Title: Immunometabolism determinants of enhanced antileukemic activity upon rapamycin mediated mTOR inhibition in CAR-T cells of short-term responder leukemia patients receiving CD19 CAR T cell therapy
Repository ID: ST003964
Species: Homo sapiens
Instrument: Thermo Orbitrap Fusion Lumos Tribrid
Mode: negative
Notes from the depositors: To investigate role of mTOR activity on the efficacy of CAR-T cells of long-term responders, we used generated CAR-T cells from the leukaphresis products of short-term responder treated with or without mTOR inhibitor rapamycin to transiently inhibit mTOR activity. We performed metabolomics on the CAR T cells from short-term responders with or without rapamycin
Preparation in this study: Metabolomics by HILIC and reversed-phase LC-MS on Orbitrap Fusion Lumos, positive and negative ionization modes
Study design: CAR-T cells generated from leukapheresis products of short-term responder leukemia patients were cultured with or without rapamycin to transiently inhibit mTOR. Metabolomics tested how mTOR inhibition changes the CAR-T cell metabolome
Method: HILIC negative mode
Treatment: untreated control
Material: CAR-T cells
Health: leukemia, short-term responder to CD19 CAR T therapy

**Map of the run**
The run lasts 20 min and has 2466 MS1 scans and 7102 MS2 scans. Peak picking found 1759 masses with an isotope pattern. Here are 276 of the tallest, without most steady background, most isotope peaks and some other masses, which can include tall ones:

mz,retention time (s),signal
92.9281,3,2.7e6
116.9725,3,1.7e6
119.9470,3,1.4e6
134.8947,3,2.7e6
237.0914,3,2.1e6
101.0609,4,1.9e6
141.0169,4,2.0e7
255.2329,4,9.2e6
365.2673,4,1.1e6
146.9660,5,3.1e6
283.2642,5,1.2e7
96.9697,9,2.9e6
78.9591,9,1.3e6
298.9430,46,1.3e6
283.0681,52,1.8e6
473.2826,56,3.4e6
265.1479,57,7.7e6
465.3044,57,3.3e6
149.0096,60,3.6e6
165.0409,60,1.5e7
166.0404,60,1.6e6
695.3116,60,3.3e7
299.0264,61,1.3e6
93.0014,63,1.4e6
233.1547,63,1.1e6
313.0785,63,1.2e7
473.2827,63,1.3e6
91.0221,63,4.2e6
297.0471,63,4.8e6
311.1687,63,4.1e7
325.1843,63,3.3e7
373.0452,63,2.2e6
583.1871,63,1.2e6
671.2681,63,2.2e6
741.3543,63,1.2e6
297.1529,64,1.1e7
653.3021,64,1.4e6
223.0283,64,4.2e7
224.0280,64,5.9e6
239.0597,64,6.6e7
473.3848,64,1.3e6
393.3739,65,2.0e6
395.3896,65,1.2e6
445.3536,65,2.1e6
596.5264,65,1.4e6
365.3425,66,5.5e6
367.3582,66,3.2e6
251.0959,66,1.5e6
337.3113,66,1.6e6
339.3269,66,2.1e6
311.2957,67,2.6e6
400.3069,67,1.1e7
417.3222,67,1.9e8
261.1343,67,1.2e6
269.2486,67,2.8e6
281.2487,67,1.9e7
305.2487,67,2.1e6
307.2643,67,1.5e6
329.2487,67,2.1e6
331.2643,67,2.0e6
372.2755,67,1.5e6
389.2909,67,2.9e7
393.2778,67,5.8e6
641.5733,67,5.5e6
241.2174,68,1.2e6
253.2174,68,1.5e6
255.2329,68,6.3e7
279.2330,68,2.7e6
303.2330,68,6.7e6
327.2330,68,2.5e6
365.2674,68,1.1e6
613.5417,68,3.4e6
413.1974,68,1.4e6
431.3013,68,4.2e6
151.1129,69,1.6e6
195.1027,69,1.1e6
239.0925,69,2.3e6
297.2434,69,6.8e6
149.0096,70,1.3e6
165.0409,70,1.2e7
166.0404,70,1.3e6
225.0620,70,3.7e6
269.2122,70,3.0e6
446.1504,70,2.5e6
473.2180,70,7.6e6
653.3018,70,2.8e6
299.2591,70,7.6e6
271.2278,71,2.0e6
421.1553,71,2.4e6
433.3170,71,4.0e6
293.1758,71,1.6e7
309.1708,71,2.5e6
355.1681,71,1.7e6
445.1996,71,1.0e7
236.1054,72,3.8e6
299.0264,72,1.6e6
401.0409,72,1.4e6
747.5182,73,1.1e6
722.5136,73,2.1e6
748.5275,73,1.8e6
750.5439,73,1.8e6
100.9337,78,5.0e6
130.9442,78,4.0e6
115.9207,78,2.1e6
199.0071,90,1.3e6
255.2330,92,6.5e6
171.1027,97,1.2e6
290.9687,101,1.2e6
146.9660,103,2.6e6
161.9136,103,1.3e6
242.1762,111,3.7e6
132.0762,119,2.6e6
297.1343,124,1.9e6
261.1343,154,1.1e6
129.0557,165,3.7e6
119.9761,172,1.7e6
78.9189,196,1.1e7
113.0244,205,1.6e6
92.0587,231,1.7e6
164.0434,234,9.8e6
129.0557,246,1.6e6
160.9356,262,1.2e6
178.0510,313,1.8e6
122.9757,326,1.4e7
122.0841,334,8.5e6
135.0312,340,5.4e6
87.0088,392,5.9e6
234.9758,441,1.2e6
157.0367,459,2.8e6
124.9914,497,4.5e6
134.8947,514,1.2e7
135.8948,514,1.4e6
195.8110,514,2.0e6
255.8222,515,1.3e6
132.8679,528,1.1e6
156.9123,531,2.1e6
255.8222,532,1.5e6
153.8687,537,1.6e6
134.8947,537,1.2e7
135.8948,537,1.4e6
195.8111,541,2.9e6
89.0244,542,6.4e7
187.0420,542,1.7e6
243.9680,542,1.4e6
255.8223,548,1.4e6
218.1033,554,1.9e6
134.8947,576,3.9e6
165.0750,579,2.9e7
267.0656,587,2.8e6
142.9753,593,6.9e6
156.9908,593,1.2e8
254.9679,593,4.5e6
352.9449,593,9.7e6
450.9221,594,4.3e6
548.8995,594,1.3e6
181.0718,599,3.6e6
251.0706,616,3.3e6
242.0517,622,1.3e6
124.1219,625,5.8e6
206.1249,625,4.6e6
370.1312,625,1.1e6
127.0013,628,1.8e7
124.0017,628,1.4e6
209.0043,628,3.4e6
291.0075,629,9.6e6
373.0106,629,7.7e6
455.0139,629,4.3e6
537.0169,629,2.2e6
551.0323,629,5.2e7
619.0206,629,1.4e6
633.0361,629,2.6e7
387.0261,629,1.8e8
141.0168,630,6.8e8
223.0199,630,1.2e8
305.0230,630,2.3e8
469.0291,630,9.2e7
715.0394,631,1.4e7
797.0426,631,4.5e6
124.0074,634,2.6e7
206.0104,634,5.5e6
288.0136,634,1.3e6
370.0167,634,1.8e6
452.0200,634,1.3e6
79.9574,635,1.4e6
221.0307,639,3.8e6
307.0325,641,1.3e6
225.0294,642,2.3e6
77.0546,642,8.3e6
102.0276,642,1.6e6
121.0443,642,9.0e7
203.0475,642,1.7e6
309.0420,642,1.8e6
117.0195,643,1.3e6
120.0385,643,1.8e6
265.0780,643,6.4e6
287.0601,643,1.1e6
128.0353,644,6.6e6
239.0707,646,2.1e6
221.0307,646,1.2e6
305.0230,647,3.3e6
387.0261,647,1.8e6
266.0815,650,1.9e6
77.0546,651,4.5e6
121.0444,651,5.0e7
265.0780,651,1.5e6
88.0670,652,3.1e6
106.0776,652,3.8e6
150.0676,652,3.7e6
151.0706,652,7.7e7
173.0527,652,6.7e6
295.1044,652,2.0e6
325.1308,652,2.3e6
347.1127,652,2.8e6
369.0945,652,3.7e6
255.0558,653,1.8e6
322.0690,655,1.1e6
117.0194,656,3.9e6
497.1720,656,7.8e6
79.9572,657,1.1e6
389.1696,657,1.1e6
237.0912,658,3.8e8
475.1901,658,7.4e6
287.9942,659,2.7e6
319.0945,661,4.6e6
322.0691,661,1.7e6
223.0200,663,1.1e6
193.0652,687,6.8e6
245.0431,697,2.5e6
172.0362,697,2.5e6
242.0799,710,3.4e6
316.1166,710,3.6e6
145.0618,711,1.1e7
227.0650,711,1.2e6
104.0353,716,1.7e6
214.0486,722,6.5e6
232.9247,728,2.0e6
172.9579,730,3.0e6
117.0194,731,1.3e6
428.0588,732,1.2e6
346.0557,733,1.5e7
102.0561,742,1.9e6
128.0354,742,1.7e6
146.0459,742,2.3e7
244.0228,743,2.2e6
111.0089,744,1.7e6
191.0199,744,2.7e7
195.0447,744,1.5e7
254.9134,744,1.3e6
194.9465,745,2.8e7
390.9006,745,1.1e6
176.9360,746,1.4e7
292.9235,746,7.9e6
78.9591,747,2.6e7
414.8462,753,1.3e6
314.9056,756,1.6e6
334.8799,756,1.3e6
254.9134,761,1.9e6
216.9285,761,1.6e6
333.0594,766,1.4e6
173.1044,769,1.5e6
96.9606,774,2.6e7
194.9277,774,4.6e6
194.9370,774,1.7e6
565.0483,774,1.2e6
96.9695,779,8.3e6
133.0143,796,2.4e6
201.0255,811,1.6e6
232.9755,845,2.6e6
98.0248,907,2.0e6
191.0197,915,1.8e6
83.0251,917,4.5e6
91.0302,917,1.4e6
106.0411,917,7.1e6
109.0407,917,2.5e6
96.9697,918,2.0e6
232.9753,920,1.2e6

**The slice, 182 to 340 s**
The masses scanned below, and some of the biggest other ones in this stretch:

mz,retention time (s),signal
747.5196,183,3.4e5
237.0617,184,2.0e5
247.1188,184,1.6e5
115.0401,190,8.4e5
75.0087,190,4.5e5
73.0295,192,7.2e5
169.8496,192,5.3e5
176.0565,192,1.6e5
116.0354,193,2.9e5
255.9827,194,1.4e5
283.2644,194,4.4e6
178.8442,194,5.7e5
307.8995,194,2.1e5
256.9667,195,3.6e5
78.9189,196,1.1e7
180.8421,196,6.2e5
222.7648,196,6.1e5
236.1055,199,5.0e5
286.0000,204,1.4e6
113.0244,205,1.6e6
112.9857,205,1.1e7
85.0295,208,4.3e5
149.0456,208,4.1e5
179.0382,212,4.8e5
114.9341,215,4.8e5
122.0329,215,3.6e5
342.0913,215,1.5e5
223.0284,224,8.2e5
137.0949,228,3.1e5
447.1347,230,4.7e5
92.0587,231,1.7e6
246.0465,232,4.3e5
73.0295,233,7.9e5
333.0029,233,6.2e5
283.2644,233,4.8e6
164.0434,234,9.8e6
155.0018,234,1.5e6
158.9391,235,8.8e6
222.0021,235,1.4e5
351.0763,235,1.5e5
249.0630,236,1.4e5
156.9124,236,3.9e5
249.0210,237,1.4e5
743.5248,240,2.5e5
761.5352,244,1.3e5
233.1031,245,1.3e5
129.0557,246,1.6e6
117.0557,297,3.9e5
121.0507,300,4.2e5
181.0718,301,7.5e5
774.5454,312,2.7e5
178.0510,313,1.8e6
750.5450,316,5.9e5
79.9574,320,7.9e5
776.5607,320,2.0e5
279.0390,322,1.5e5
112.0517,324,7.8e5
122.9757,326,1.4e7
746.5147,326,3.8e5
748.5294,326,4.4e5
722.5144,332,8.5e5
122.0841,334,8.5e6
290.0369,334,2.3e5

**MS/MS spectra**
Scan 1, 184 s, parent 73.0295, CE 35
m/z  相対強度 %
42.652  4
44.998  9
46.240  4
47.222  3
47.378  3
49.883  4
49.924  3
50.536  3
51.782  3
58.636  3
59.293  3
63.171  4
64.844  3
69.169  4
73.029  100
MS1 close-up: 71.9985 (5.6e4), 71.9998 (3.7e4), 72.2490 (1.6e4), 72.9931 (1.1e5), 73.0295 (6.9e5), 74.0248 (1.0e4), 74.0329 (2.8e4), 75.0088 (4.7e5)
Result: Composition C3H5O2-; not identified further. A better scan would help confirm this.

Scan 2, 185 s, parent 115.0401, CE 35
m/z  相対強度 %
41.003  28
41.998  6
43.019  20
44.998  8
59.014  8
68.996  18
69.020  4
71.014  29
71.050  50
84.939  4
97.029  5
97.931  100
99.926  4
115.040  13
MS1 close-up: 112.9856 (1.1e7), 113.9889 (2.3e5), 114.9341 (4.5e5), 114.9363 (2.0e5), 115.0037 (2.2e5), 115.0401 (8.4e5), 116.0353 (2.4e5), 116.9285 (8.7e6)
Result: Composition C5H7O3-; not identified further. The spectrum may be mixed.
Fragment ions:
- m/z 115.040 precursor
- m/z 97.029 C5H5O2- (loss of H2O)
- m/z 71.050 C4H7O- (loss of CO2)
- m/z 71.014 C3H3O2- (loss of C2H4O)
- m/z 59.014 C2H3O2- (loss of C3H4O)
- m/z 44.998 CHO2- (loss of C4H6O)
- m/z 43.019 C2H3O- (loss of C3H4O2)
- m/z 41.003 C2HO- (loss of C3H6O2)

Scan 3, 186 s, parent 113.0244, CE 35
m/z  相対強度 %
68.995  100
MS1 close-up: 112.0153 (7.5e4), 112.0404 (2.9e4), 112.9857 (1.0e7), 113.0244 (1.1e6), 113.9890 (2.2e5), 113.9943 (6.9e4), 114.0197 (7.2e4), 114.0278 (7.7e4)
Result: Likely formula C5H6O3 ([M-H]-, ion C5H5O3-). Much of the strong signal is not assigned to this ion. The spectrum may be mixed.

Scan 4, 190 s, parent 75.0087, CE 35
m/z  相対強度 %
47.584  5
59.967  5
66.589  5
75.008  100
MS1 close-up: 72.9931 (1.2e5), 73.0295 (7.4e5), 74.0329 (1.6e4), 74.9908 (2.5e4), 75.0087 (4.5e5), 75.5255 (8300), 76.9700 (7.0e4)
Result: Composition C2H3O3-; not identified further. A better scan would help confirm this.

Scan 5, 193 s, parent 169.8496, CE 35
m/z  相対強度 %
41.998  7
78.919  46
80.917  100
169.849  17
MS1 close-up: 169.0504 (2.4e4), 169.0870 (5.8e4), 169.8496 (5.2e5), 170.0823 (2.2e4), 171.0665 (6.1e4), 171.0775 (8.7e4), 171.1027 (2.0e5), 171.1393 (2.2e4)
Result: Likely inorganic or metal-containing ion.

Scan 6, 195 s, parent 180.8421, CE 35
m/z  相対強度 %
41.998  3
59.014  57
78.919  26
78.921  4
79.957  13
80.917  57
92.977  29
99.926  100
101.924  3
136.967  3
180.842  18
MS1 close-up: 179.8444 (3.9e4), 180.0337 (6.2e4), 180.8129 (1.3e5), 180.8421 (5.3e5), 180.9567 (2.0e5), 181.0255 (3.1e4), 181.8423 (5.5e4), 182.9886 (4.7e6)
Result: Likely inorganic or metal-containing ion.

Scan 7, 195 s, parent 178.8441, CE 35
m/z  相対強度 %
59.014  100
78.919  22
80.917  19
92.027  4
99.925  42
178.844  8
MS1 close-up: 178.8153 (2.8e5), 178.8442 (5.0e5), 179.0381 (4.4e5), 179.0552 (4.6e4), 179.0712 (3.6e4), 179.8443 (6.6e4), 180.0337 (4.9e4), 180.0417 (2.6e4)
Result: Likely inorganic or metal-containing ion. The spectrum may be mixed.

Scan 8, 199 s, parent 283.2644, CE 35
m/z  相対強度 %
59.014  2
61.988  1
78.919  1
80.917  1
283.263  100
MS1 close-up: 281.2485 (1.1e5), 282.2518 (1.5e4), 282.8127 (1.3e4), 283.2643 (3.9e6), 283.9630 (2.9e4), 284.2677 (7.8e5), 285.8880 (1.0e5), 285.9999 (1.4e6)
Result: Composition C18H35O2-; not identified further.

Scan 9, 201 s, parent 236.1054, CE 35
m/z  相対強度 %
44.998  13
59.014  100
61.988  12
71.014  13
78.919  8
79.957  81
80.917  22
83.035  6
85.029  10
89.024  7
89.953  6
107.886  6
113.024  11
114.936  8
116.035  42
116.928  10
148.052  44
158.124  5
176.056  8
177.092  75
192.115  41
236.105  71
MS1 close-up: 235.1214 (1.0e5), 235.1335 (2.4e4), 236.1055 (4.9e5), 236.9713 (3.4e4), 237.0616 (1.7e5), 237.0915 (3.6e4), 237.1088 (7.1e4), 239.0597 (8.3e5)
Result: Mass differences fit CO2 to 192.115. Low-mass fragments fit 116.035 C4H6NO3-, 113.024 C5H5O3-, 89.024 C3H5O3-, 85.029 C4H5O2-, 71.014 C3H3O2-, 59.014 C2H3O2-.

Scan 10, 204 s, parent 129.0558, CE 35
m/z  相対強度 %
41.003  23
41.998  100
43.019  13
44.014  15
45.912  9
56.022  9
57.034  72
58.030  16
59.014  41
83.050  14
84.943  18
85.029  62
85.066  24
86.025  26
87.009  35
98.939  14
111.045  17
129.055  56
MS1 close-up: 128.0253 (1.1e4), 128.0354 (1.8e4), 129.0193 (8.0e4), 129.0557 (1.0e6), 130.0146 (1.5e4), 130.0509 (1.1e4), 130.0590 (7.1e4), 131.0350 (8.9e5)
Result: Composition C6H9O3-; not identified further.
Fragment ions:
- m/z 129.055 precursor
- m/z 111.045 C6H7O2- (loss of H2O)
- m/z 87.009 C3H3O3- (loss of C3H6)
- m/z 85.066 C5H9O- (loss of CO2)
- m/z 85.029 C4H5O2- (loss of C2H4O)
- m/z 83.050 C5H7O- (loss of CH2O2)
- m/z 59.014 C2H3O2- (loss of C4H6O)
- m/z 57.034 C3H5O- (loss of C3H4O2)
- m/z 43.019 C2H3O- (loss of C4H6O2)
- m/z 41.003 C2HO- (loss of C4H8O2)

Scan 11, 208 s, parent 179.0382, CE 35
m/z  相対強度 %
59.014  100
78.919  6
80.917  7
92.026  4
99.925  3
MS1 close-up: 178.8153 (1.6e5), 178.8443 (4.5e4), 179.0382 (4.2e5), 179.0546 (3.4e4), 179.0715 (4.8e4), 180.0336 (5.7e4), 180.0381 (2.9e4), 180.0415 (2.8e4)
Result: Ranked ion formulas (unconfirmed): C6H11O4S-, score 0.69. If right, neutral C6H12O4S, [M-H]-. Low-mass fragments fit 59.014 C2H3O2-.

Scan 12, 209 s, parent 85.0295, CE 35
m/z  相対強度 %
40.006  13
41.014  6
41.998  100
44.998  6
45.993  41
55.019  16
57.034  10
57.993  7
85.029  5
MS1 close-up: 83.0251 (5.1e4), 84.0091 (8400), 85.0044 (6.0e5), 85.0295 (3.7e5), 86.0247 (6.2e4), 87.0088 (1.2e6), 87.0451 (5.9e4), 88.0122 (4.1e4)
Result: Likely formula C4H6O2 ([M-H]-, ion C4H5O2-). Much of the strong signal is not assigned to this ion. The spectrum may be mixed.

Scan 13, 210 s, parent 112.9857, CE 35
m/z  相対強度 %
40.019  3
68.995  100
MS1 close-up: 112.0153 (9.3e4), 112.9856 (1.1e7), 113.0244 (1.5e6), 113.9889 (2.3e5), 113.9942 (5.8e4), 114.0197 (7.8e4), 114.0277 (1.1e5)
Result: [M-H]- of C2HF3O2; best candidate, uncertain: Trifluoroacetic acid, O=C(O)C(F)(F)F. Class: Carboxylic acids and derivatives.
Fragment ions:
- m/z 68.995 CF3- (loss of CO2)
Structure candidates for C2HF3O2 [M-H]-, most likely first:
- Trifluoroacetic acid, O=C(O)C(F)(F)F (62%)
- other (38%)

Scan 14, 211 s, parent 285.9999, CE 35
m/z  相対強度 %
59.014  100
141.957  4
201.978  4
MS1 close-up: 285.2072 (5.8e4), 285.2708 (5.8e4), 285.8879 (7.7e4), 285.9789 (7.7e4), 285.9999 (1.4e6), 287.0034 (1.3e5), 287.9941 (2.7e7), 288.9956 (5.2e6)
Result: Ranked ion formulas (unconfirmed): C6H10ClN3O6P-, score 0.12. Low-mass fragments fit 59.014 C2H3O2-.

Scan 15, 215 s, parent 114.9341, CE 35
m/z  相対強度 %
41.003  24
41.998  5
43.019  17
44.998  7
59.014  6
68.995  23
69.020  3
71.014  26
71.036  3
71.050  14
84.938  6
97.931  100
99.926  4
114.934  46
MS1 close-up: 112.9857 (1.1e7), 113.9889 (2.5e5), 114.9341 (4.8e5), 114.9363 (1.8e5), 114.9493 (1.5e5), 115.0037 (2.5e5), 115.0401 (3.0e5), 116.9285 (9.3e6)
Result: Not annotated. The spectrum may be mixed.

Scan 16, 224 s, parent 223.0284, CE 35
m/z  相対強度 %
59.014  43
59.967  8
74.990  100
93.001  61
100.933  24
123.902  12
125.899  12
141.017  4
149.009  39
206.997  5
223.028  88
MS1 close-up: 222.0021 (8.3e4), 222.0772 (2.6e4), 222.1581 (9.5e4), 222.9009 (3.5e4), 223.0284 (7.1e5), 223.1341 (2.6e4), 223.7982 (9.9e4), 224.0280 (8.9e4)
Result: Ranked ion formulas (unconfirmed): C7H11O6S-, score 0.68. If right, neutral C7H12O6S, [M-H]-. If C7H11O6S-: assigned product ions: 206.997 C6H7O6S-, 149.009 C4H5O6-, 93.001 C2H5O2S-, 74.990 C2H3OS-, 59.014 C2H3O2-.

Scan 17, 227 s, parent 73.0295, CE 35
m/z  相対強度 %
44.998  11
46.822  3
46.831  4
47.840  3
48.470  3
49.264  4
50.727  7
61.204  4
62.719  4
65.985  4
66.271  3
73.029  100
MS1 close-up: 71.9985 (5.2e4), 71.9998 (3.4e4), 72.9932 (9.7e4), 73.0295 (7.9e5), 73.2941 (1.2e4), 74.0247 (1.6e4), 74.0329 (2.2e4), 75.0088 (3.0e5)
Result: Composition C3H5O2-; not identified further.

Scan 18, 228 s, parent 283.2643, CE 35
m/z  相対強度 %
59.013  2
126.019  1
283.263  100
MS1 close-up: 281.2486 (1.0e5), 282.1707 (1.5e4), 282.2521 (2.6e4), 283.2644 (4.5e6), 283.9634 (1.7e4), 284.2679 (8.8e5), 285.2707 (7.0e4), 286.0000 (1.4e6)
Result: Composition C18H35O2-; not identified further. A better scan would help confirm this.
Fragment ions:
- m/z 283.263 precursor
- m/z 59.013 C2H3O2-
Structure candidates for C18H36O2 [M-H]-, most likely first:
- Palmityl acetate, CCCCCCCCCCCCCCCCOC(C)=O (31%)
- other (69%)

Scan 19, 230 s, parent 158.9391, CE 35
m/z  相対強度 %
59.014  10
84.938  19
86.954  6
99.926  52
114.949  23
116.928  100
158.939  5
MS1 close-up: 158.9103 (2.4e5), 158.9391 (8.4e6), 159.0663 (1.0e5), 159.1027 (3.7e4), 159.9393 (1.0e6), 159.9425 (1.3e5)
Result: Likely inorganic or metal-containing ion.

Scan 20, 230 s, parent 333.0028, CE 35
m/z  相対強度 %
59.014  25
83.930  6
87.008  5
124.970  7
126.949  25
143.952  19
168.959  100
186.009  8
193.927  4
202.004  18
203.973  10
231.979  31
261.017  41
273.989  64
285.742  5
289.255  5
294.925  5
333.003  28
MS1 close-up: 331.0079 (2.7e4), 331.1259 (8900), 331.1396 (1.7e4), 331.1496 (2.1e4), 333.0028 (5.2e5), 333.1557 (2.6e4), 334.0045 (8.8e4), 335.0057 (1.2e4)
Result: Likely metal adduct ion.

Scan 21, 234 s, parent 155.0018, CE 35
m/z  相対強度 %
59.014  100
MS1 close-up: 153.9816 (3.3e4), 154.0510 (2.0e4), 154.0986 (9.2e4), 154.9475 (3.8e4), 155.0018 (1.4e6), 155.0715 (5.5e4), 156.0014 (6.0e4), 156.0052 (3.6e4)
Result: Tentative composition C3H7O5S-. The call may need more than this one scan.
Fragment ions:
- m/z 59.014 C2H3O2- (loss of CH4O3S)
Structure candidates for C3H8O5S [M-H]-, most likely first:
- LLQ, O=S(=O)(O)CC(O)CO (45%)
- 2,2-dihydroxypropane-1-sulfonic acid, CC(O)(O)CS(=O)(=O)O (3%)
- other (52%)

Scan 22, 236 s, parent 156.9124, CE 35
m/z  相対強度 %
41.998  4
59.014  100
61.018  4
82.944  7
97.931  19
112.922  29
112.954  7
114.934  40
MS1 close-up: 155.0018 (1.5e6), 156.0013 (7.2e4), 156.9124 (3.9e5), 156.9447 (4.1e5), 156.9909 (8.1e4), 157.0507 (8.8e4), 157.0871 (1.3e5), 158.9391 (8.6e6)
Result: Unknown. The spectrum may be mixed.

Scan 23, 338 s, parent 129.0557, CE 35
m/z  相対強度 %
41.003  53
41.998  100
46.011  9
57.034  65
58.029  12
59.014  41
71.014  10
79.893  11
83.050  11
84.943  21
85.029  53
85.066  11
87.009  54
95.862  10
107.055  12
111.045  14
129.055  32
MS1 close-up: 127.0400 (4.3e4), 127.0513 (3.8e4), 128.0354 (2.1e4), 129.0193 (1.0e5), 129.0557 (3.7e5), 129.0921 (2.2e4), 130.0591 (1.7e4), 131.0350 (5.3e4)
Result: Composition C6H9O3-; not identified further.
Fragment ions:
- m/z 129.055 precursor
- m/z 111.045 C6H7O2- (loss of H2O)
- m/z 87.009 C3H3O3- (loss of C3H6)
- m/z 85.066 C5H9O- (loss of CO2)
- m/z 85.029 C4H5O2- (loss of C2H4O)
- m/z 83.050 C5H7O- (loss of CH2O2)
- m/z 71.014 C3H3O2- (loss of C3H6O)
- m/z 59.014 C2H3O2- (loss of C4H6O)
- m/z 57.034 C3H5O- (loss of C3H4O2)
- m/z 41.003 C2HO- (loss of C4H8O2)

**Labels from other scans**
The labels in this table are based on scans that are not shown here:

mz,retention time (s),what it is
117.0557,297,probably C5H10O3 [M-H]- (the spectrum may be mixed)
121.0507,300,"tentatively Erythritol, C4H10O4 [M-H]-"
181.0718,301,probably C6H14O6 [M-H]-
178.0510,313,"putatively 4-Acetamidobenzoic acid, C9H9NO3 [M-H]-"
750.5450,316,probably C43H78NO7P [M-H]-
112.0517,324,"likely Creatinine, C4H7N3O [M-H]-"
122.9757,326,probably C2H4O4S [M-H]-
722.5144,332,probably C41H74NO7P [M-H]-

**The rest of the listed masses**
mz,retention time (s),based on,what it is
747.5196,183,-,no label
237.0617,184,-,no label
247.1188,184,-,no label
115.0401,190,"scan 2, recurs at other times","C5H7O3- (the spectrum may be mixed) (perhaps background, or a peak's tail)"
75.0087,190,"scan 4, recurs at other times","probably C2H3O3- (perhaps background, or a peak's tail)"
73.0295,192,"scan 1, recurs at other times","probably C3H5O2- (perhaps background, or a peak's tail)"
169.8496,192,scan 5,probably an inorganic or metal-containing ion
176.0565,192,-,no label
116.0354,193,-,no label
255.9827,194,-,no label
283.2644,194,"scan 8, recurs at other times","probably C18H35O2- (perhaps background, or a peak's tail)"
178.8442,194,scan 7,probably an inorganic or metal-containing ion
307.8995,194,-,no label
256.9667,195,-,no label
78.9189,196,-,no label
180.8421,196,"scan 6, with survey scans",probably an isotope peak of 178.8442
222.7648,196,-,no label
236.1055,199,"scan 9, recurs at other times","no label (perhaps background, or a peak's tail)"
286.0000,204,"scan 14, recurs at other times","no label (perhaps background, or a peak's tail)"
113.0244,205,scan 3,probably C5H6O3 [M-H]- (the spectrum may be mixed)
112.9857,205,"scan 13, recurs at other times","tentatively Trifluoroacetic acid, C2HF3O2 [M-H]-, usually a lab contaminant (perhaps background, or a peak's tail)"
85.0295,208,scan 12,probably C4H6O2 [M-H]- (the spectrum may be mixed)
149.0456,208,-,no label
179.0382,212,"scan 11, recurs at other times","no label (perhaps background, or a peak's tail)"
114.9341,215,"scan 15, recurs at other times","no label (perhaps background, or a peak's tail)"
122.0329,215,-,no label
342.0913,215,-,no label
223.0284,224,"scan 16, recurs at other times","no label (perhaps background, or a peak's tail)"
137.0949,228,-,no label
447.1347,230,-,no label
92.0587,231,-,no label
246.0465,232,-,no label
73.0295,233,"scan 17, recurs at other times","probably C3H5O2- (perhaps background, or a peak's tail)"
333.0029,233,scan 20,probably a metal adduct ion
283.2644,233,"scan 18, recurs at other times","probably C18H35O2- (perhaps background, or a peak's tail)"
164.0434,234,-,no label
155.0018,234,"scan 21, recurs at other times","tentatively C3H7O5S- (perhaps background, or a peak's tail)"
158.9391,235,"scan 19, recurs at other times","probably an inorganic or metal-containing ion (perhaps background, or a peak's tail)"
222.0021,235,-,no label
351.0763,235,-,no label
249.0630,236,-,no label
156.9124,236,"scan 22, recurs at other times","no label (perhaps background, or a peak's tail)"
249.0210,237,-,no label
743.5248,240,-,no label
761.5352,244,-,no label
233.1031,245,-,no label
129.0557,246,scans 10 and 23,C6H9O3-
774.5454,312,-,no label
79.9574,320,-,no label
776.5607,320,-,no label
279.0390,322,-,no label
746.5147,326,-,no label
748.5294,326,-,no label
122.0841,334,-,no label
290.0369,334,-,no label